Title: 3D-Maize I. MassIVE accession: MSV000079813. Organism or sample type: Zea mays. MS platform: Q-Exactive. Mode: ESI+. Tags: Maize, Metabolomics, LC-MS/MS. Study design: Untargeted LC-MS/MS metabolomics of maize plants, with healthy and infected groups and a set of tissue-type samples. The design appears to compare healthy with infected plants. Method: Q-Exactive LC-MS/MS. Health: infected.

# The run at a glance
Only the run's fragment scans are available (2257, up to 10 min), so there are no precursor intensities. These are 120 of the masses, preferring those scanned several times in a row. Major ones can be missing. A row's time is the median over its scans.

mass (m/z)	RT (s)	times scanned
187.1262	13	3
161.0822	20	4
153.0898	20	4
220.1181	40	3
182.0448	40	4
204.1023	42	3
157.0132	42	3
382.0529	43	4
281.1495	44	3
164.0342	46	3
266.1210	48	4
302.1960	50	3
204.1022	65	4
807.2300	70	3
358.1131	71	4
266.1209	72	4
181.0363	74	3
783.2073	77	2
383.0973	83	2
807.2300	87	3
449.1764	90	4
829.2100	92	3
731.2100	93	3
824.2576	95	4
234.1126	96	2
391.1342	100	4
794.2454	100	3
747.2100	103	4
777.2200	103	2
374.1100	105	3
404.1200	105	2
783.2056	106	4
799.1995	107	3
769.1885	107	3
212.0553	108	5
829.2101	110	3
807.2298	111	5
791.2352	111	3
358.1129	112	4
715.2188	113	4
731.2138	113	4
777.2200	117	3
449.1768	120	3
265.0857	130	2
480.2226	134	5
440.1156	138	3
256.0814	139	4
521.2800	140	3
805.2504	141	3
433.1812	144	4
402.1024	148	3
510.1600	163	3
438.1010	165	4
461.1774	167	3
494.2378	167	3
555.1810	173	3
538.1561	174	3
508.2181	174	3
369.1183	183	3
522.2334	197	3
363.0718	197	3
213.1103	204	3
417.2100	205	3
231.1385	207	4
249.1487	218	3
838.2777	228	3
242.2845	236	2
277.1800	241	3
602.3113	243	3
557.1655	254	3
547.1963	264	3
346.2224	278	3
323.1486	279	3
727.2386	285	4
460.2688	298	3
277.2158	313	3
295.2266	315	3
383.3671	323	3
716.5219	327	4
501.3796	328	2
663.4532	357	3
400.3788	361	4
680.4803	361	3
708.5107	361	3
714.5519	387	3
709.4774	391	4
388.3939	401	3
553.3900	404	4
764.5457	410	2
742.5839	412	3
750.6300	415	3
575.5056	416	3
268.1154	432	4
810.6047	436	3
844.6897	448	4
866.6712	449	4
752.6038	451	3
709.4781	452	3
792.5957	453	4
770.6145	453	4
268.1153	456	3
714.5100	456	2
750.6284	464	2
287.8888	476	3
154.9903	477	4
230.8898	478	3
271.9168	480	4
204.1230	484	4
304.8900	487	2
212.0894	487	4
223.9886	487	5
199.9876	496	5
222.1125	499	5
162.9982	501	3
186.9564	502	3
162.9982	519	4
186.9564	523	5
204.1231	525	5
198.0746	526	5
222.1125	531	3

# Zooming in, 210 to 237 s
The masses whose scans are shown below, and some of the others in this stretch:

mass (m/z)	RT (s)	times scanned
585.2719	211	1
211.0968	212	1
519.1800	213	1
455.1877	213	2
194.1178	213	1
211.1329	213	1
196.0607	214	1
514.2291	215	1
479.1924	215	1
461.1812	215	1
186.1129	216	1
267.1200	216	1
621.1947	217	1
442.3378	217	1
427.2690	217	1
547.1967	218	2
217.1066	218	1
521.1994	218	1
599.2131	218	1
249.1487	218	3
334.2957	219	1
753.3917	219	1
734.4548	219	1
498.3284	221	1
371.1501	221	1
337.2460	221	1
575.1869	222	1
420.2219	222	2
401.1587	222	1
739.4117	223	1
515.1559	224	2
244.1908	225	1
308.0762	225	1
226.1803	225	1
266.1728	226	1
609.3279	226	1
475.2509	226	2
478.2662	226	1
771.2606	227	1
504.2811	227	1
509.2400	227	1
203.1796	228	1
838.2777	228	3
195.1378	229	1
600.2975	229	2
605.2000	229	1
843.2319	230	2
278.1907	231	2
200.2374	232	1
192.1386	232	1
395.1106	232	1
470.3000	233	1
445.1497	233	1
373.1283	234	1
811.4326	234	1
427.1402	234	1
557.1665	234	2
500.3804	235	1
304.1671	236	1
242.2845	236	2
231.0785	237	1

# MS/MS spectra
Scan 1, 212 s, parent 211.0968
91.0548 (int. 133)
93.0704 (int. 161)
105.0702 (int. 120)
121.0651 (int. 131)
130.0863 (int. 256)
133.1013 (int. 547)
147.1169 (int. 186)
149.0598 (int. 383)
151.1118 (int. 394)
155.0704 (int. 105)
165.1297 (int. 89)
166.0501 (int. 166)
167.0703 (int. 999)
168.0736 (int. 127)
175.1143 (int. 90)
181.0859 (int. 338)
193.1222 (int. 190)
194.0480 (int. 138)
Ion formula C11H15O4+; adduct and structure open. A better scan would help confirm this. Confidence 0.97.
Fragment ions: 181.0859 C10H13O3+; 167.0703 C9H11O3+; 155.0704 C8H11O3+; 149.0598 C9H9O2+; 133.1013 C10H13+; 121.0651 C8H9O+; 105.0702 C8H9+; 93.0704 C7H9+; 91.0548 C7H7+

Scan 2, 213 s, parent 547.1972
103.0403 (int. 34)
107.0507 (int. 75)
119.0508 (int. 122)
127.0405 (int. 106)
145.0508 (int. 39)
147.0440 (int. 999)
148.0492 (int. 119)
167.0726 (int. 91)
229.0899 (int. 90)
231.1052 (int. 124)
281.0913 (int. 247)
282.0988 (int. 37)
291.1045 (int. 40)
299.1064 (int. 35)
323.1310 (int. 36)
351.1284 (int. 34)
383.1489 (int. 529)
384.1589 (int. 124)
Tentative composition C31H31O9+. A better scan would help confirm this. Confidence 0.76.
Fragment ions: 384.1589 C22H24O6+•; 383.1489 C22H23O6+; 147.0440 C9H7O2+

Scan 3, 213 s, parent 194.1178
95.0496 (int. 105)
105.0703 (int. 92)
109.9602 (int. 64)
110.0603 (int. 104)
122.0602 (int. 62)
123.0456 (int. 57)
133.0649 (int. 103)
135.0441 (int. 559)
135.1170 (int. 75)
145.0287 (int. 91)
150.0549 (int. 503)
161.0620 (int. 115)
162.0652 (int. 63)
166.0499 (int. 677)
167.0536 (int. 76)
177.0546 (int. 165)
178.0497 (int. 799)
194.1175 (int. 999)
Tentative composition C11H16NO2+.

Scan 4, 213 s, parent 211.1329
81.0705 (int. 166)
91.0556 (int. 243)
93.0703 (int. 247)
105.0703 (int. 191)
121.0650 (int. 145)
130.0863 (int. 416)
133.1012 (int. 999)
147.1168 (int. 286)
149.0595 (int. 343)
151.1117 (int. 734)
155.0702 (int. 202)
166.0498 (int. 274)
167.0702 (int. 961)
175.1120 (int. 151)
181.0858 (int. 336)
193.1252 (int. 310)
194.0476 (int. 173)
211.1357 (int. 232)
Likely Jasmonic acid, CCC=CCC1C(=O)CCC1CC(=O)O (C12H18O3, [M+H]+). Confidence 0.77.
Fragment ions: 211.1357 C12H19O3+ (precursor); 181.0858 C10H13O3+; 175.1120 C12H15O+; 167.0702 C9H11O3+; 155.0702 C8H11O3+; 151.1117 C10H15O+; 149.0595 C9H9O2+; 147.1168 C11H15+; 133.1012 C10H13+; 121.0650 C8H9O+; 105.0703 C8H9+; 93.0703 C7H9+; 81.0705 C6H9+
Candidates for C12H18O3 [M+H]+, with the chance of each: Jasmonic acid, CCC=CCC1C(=O)CCC1CC(=O)O 77%; none of these 23%

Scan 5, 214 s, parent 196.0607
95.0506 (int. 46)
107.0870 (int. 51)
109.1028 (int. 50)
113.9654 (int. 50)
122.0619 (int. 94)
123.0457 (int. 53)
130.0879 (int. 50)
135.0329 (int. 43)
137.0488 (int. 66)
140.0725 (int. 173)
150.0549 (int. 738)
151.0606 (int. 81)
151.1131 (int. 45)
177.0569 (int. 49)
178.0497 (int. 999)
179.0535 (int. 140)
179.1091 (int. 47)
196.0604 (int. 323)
Tentative composition C9H10NO4+. This ion alone may not settle the call. Confidence 0.89.
Fragment ions: 196.0604 C9H10NO4+ (precursor); 178.0497 C9H8NO3+; 150.0549 C8H8NO2+

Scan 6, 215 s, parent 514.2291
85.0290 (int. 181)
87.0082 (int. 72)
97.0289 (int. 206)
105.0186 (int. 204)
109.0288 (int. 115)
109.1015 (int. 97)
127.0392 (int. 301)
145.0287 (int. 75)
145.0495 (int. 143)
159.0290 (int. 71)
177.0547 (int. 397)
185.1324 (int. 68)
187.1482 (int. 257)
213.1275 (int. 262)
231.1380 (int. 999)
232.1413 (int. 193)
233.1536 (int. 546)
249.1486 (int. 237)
Likely formula C24H32O11 ([M+NH4]+, ion C24H36NO11+). Confidence 0.81.
Fragment ions: 249.1486 C15H21O3+; 233.1536 C15H21O2+; 231.1380 C15H19O2+; 213.1275 C15H17O+; 187.1482 C14H19+; 185.1324 C14H17+; 177.0547 C10H9O3+; 159.0290 C6H7O5+; 145.0495 C6H9O4+; 145.0287 C9H5O2+; 127.0392 C6H7O3+; 109.1015 C8H13+; 109.0288 C6H5O2+; 105.0186 C3H5O4+; 97.0289 C5H5O2+; 87.0082 C3H3O3+; 85.0290 C4H5O2+

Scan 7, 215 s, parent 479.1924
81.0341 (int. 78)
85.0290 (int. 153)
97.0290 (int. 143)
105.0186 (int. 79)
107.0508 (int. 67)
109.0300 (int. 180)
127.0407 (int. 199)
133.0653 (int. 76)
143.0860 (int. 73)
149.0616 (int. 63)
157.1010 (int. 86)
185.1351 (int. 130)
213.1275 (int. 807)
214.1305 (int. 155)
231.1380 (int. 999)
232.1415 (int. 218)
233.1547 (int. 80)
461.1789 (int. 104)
Appears at about the same time as scan 6, and the two masses fit one molecule, C24H32O11, as [M+NH4]+ there and [M+H-H2O]+ here. Without that clue: Low-mass fragments fit 157.1010 C12H13+, 143.0860 C11H11+, 105.0186 C3H5O4+, 97.0290 C5H5O2+, 85.0290 C4H5O2+, 81.0341 C5H5O+. No confident formula. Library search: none.

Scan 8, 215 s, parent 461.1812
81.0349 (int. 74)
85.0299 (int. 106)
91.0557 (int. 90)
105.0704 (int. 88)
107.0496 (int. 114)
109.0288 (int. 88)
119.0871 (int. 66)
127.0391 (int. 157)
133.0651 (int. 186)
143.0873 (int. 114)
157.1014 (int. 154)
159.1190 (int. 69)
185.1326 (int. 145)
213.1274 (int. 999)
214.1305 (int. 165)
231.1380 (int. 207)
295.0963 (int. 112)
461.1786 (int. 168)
Appears at about the same time as scan 6, and the two masses fit one molecule, C24H32O11, as [M+NH4]+ there and [M+H-2H2O]+ here. That would make the ion C24H29O9+.
Fragment ions: 461.1786 C24H29O9+ (precursor); 295.0963 C18H15O4+; 231.1380 C15H19O2+; 213.1274 C15H17O+; 185.1326 C14H17+; 157.1014 C12H13+; 133.0651 C9H9O+; 127.0391 C6H7O3+; 109.0288 C6H5O2+; 107.0496 C7H7O+; 105.0704 C8H9+

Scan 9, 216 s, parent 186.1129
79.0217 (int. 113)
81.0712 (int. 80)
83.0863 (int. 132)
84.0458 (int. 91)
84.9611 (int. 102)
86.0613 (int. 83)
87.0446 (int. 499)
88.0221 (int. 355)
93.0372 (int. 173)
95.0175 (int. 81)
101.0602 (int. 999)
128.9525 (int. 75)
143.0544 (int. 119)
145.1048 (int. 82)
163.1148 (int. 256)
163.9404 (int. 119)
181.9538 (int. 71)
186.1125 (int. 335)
Tentative composition C9H16NO3+. Confidence 0.78.
Fragment ions: 186.1125 C9H16NO3+ (precursor); 101.0602 C5H9O2+; 87.0446 C4H7O2+; 83.0863 C6H11+

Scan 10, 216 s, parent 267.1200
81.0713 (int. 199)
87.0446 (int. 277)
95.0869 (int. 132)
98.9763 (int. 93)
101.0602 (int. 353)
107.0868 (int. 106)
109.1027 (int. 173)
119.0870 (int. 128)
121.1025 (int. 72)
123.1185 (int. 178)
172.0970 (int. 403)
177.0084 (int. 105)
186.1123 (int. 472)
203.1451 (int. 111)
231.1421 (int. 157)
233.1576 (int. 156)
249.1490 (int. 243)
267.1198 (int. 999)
Tentative composition C12H20NaO5+. The call may need more than this one scan.

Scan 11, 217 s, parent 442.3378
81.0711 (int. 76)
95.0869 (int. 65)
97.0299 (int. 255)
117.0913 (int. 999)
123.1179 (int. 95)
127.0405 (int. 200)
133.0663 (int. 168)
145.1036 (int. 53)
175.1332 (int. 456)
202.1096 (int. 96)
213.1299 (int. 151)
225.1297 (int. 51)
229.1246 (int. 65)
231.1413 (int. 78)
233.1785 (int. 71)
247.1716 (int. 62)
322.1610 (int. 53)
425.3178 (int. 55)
Tentative composition C21H48NO8+. Confidence 0.59.
Fragment ions: 175.1332 C9H19O3+; 123.1179 C9H15+; 117.0913 C6H13O2+
Candidates for C21H44O8 [M+NH4]+, with the chance of each: PPG (7), CC(O)COC(C)COC(C)COC(C)COC(C)COC(C)COC(C)CO 43%; none of these 57%

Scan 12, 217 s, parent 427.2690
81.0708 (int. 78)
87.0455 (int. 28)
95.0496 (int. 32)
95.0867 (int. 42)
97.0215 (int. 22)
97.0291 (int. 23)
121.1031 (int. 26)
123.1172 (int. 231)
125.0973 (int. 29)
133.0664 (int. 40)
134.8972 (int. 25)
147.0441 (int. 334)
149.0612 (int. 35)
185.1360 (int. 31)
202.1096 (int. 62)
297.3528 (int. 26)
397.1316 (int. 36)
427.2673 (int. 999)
Low-mass fragments fit 123.1172 C9H15+, 97.0291 C5H5O2+, 95.0496 C6H7O+. No confident formula. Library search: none.

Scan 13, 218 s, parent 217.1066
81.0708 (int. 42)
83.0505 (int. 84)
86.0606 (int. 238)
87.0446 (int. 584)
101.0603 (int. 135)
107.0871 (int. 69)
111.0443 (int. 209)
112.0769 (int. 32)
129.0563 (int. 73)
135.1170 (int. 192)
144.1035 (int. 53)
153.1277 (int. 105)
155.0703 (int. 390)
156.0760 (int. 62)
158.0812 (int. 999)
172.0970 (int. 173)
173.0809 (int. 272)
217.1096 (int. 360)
Tentative composition C9H14N4NaO+. The call may need more than this one scan.

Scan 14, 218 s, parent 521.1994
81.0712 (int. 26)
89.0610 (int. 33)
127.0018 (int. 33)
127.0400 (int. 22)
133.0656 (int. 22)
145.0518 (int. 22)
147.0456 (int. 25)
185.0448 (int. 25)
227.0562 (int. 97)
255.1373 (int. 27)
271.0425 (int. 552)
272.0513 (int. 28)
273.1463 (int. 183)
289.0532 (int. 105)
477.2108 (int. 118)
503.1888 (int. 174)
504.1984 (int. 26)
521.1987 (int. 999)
Likely formula C24H34O11 ([M+Na]+, ion C24H34NaO11+). Confidence 0.87.
Fragment ions: 521.1987 C24H34NaO11+ (precursor); 503.1888 C24H32NaO10+; 477.2108 C23H34NaO9+; 289.0532 C9H14NaO9+; 273.1463 C15H22NaO3+; 271.0425 C9H12NaO8+; 227.0562 C10H11O6+; 185.0448 C8H9O5+; 127.0400 C6H7O3+; 127.0018 C5H3O4+

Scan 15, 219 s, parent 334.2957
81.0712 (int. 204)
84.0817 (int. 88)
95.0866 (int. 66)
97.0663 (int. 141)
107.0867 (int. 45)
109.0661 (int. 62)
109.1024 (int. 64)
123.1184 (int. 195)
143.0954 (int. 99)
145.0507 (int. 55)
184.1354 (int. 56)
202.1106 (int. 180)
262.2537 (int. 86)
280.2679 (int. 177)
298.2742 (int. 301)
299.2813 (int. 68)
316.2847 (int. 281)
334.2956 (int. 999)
Tentative composition C18H40NO4+. A better scan would help confirm this.

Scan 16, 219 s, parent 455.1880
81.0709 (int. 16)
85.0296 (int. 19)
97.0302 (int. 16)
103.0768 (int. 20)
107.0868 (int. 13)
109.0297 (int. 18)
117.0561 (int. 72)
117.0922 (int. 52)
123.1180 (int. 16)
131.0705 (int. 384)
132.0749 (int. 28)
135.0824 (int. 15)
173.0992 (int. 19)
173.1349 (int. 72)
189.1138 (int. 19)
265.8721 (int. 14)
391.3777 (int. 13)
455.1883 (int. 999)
[M+Na]+ of C20H32O10; best candidate, uncertain: 1,4,7,14,17,20-hexaoxacyclohexacosane-8,13,21,26-tetrone, O=C1CCCCC(=O)OCCOCCOC(=O)CCCCC(=O)OCCOCCO1. This ion alone may not settle the call. Confidence 0.56.
Fragment ions: 455.1883 C20H32NaO10+ (precursor); 131.0705 C6H11O3+; 123.1180 C9H15+; 117.0922 C6H13O2+; 85.0296 C4H5O2+; 81.0709 C6H9+

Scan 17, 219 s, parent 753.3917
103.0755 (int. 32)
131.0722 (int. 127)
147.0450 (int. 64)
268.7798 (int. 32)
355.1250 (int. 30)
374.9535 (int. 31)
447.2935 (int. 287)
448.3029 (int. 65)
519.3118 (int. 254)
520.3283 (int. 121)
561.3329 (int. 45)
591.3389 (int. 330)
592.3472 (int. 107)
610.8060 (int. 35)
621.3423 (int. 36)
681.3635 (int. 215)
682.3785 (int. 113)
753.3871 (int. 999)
Losses from the precursor: C6H10O5 to 591.3389. Low-mass fragments fit 103.0755 C5H11O2+. No confident formula. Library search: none.

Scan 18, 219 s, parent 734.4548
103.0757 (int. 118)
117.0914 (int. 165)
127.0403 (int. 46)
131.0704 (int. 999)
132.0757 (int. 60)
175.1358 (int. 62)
Tentative composition C33H68NO16+. A better scan would help confirm this. Confidence 0.57.
Fragment ions: 131.0704 C6H11O3+; 117.0914 C6H13O2+; 103.0757 C5H11O2+

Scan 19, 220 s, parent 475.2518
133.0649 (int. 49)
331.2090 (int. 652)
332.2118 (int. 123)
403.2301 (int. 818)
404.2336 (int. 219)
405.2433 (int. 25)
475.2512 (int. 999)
Tentative composition C21H40NaO10+. Confidence 0.56.
Fragment ions: 475.2512 C21H40NaO10+ (precursor); 403.2301 C18H36NaO8+; 331.2090 C15H32NaO6+; 133.0649 C9H9O+
Candidates for C21H40O10 [M+Na]+, with the chance of each: CCCCCC(=O)OCCOCCOCCOCCOCCOCCOCCC(=O)O 10%; C=CC(=O)OCCOCCOCCOCCOCCOCCOCCOCCOCC 4%; none of these 86%

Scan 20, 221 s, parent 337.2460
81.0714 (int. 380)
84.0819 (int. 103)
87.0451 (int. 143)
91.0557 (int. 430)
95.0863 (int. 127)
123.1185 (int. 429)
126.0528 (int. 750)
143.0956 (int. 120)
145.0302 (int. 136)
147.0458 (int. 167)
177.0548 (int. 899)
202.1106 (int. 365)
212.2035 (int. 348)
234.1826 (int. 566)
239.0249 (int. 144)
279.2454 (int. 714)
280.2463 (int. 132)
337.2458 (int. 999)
Ion formula C17H34N2NaO3+; adduct and structure open. This ion alone may not settle the call.

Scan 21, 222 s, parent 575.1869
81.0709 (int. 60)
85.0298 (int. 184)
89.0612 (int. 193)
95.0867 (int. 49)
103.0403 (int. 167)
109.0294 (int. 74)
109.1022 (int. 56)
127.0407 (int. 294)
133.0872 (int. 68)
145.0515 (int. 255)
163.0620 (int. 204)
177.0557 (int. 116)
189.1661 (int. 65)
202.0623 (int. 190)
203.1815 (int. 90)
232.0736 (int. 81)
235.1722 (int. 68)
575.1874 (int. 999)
Tentative composition C30H32NaO10+. This ion alone may not settle the call.

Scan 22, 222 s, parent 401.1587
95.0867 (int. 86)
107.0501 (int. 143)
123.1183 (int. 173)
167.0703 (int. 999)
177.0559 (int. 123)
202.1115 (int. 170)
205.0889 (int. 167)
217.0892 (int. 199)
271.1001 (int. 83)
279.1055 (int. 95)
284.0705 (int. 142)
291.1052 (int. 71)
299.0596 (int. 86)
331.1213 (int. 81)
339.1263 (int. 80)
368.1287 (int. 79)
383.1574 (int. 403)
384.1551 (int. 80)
Tentative composition C22H25O7+. Confidence 0.86.
Fragment ions: 177.0559 C10H9O3+; 167.0703 C9H11O3+; 107.0501 C7H7O+; 95.0867 C7H11+
Candidates for C22H26O8 [M+H-H2O]+, with the chance of each: syringaresinol, COc1cc(C2OCC3C(c4cc(OC)c(O)c(OC)c4)OCC23)cc(OC)c1O 26%; none of these 74%

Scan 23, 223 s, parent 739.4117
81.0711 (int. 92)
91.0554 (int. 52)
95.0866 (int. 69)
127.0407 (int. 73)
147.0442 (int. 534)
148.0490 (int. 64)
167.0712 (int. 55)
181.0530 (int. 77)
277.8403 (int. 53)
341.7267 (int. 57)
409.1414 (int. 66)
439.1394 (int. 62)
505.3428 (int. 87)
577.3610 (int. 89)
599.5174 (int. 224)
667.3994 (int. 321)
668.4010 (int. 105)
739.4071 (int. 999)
Losses from the precursor: C6H10O5 to 577.3610. Low-mass fragments fit 167.0712 C9H11O3+. No confident formula. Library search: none.

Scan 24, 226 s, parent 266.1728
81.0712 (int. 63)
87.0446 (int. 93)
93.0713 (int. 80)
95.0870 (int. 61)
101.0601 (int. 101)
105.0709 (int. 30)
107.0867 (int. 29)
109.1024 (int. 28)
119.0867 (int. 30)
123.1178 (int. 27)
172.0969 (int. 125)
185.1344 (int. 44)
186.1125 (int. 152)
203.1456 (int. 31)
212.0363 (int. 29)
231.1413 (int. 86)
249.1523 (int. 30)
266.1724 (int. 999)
Tentatively N-Undecanoylglycine, CCCCCCCCCCC(=O)NCC(=O)O or a related isomer (C13H25NO3, [M+Na]+). This ion alone may not settle the call. Confidence 0.54.
Fragment ions: 266.1724 C13H25NNaO3+ (precursor); 186.1125 C9H16NO3+; 172.0969 C8H14NO3+; 123.1178 C9H15+; 119.0867 C9H11+; 107.0867 C8H11+; 105.0709 C8H9+; 101.0601 C5H9O2+; 87.0446 C4H7O2+

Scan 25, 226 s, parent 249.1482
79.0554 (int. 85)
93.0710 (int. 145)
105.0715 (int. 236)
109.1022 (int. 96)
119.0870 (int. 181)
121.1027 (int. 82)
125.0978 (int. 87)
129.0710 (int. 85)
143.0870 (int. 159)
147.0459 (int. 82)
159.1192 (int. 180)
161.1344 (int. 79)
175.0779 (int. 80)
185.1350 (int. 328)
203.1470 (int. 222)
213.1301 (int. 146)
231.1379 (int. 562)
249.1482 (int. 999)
Ion formula C15H21O3+; adduct and structure open. A better scan would help confirm this.

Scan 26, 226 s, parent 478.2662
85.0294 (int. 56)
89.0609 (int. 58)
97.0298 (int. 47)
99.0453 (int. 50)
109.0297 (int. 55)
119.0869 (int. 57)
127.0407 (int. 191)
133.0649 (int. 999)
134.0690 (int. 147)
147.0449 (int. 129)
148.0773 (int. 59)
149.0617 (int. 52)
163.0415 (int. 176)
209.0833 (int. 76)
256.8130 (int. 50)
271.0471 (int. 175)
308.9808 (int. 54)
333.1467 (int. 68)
Tentative composition C22H40NO10+. A better scan would help confirm this. Confidence 0.88.
Fragment ions: 147.0449 C9H7O2+; 133.0649 C9H9O+; 85.0294 C4H5O2+

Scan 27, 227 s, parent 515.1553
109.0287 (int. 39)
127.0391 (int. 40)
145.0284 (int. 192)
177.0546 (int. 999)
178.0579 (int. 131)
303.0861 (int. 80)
Likely formula C26H26O11 ([M+H]+, ion C26H27O11+). Confidence 0.71.
Fragment ions: 303.0861 C16H15O6+; 177.0546 C10H9O3+; 145.0284 C9H5O2+; 127.0391 C6H7O3+
Candidates for C26H28O12 [M+H-H2O]+, with the chance of each: COc1cc(C=CC(=O)OC2C(O)C(O)C(O)C(OC(=O)C=Cc3ccc(O)c(OC)c3)C2O)ccc1O 9%; COc1cc(C=CC(=O)OC2C(O)C(O)C(OC(=O)C=Cc3ccc(O)c(OC)c3)C(O)C2O)ccc1O 6%; none of these 85%

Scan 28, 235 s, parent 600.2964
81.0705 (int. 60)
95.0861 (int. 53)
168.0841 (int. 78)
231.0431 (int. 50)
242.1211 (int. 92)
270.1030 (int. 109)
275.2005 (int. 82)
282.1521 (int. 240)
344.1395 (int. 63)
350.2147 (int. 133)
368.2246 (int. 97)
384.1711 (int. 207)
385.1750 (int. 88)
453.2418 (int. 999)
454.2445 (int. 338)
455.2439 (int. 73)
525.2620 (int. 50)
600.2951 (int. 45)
Low-mass fragments fit 95.0861 C7H11+, 81.0705 C6H9+. No confident formula. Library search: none.

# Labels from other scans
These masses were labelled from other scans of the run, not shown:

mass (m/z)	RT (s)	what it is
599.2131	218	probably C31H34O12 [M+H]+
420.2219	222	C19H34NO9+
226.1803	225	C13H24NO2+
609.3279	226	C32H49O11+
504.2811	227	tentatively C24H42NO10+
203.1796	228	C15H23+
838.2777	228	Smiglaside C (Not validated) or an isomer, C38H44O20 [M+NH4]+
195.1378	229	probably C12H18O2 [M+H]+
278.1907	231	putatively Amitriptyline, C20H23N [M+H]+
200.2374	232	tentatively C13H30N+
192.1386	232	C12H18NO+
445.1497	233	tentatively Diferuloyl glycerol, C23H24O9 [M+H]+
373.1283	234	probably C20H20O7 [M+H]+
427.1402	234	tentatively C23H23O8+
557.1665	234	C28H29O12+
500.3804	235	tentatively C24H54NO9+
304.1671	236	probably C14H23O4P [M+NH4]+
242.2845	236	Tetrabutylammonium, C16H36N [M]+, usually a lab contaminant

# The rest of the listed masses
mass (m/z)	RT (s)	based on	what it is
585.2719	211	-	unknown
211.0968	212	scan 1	probably C11H15O4+
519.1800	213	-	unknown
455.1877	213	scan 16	tentatively 1,4,7,14,17,20-hexaoxacyclohexacosane-8,13,21,26-tetrone, C20H32O10 [M+Na]+, usually a lab contaminant
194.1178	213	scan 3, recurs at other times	tentatively C11H16NO2+ (perhaps background, or a peak's tail)
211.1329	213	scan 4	likely Jasmonic acid, C12H18O3 [M+H]+
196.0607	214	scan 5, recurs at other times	tentatively C9H10NO4+ (perhaps background, or a peak's tail)
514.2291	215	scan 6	probably C24H32O11 [M+NH4]+
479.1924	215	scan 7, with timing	probably [M+H-H2O]+ of the molecule that gives 514.2291 (C24H32O11)
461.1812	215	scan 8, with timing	probably [M+H-2H2O]+ of the molecule that gives 514.2291 (C24H32O11)
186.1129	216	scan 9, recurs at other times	tentatively C9H16NO3+ (perhaps background, or a peak's tail)
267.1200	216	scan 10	tentatively C12H20NaO5+
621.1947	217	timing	probably [M+Na]+ of the molecule that gives 599.2131 (C31H34O12)
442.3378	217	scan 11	tentatively C21H48NO8+
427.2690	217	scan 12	unknown
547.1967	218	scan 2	tentatively C31H31O9+
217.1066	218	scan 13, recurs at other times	tentatively C9H14N4NaO+ (perhaps background, or a peak's tail)
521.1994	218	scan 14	probably C24H34O11 [M+Na]+
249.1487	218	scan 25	probably C15H21O3+
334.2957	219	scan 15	tentatively C18H40NO4+
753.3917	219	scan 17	unknown
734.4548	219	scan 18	tentatively C33H68NO16+
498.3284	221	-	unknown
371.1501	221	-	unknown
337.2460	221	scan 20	probably C17H34N2NaO3+
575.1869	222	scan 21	tentatively C30H32NaO10+
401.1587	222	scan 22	tentatively C22H25O7+
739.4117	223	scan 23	unknown
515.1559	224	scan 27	probably C26H26O11 [M+H]+
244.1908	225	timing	probably [M+H]+ of the molecule that gives 266.1728 (tentatively N-Undecanoylglycine or an isomer)
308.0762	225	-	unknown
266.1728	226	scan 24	tentatively N-Undecanoylglycine or an isomer, C13H25NO3 [M+Na]+
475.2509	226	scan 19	tentatively C21H40NaO10+
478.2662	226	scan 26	tentatively C22H40NO10+
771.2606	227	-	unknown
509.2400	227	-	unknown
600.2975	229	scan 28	unknown
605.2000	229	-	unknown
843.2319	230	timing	probably [M+Na]+ of the molecule that gives 838.2777 (Smiglaside C (Not validated) or an isomer)
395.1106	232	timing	probably [M+Na]+ of the molecule that gives 373.1283 (C20H20O7)
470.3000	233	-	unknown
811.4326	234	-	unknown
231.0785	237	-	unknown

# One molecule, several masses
- At 215 s, 3 masses probably come from one molecule, C24H32O11: 514.2291 [M+NH4]+, 479.1924 [M+H-H2O]+ and 461.1812 [M+H-2H2O]+.
- At 218 s, 2 masses probably come from one molecule, C31H34O12: 599.2131 [M+H]+ and 621.1947 [M+Na]+.
- At 226 s, 2 masses probably come from one molecule, tentatively N-Undecanoylglycine or an isomer (C13H25NO3): 266.1728 [M+Na]+ and 244.1908 [M+H]+.
- At 228 s, 2 masses probably come from one molecule, Smiglaside C (Not validated) or an isomer (C38H44O20): 838.2777 [M+NH4]+ and 843.2319 [M+Na]+.
- At 234 s, 2 masses probably come from one molecule, C20H20O7: 373.1283 [M+H]+ and 395.1106 [M+Na]+.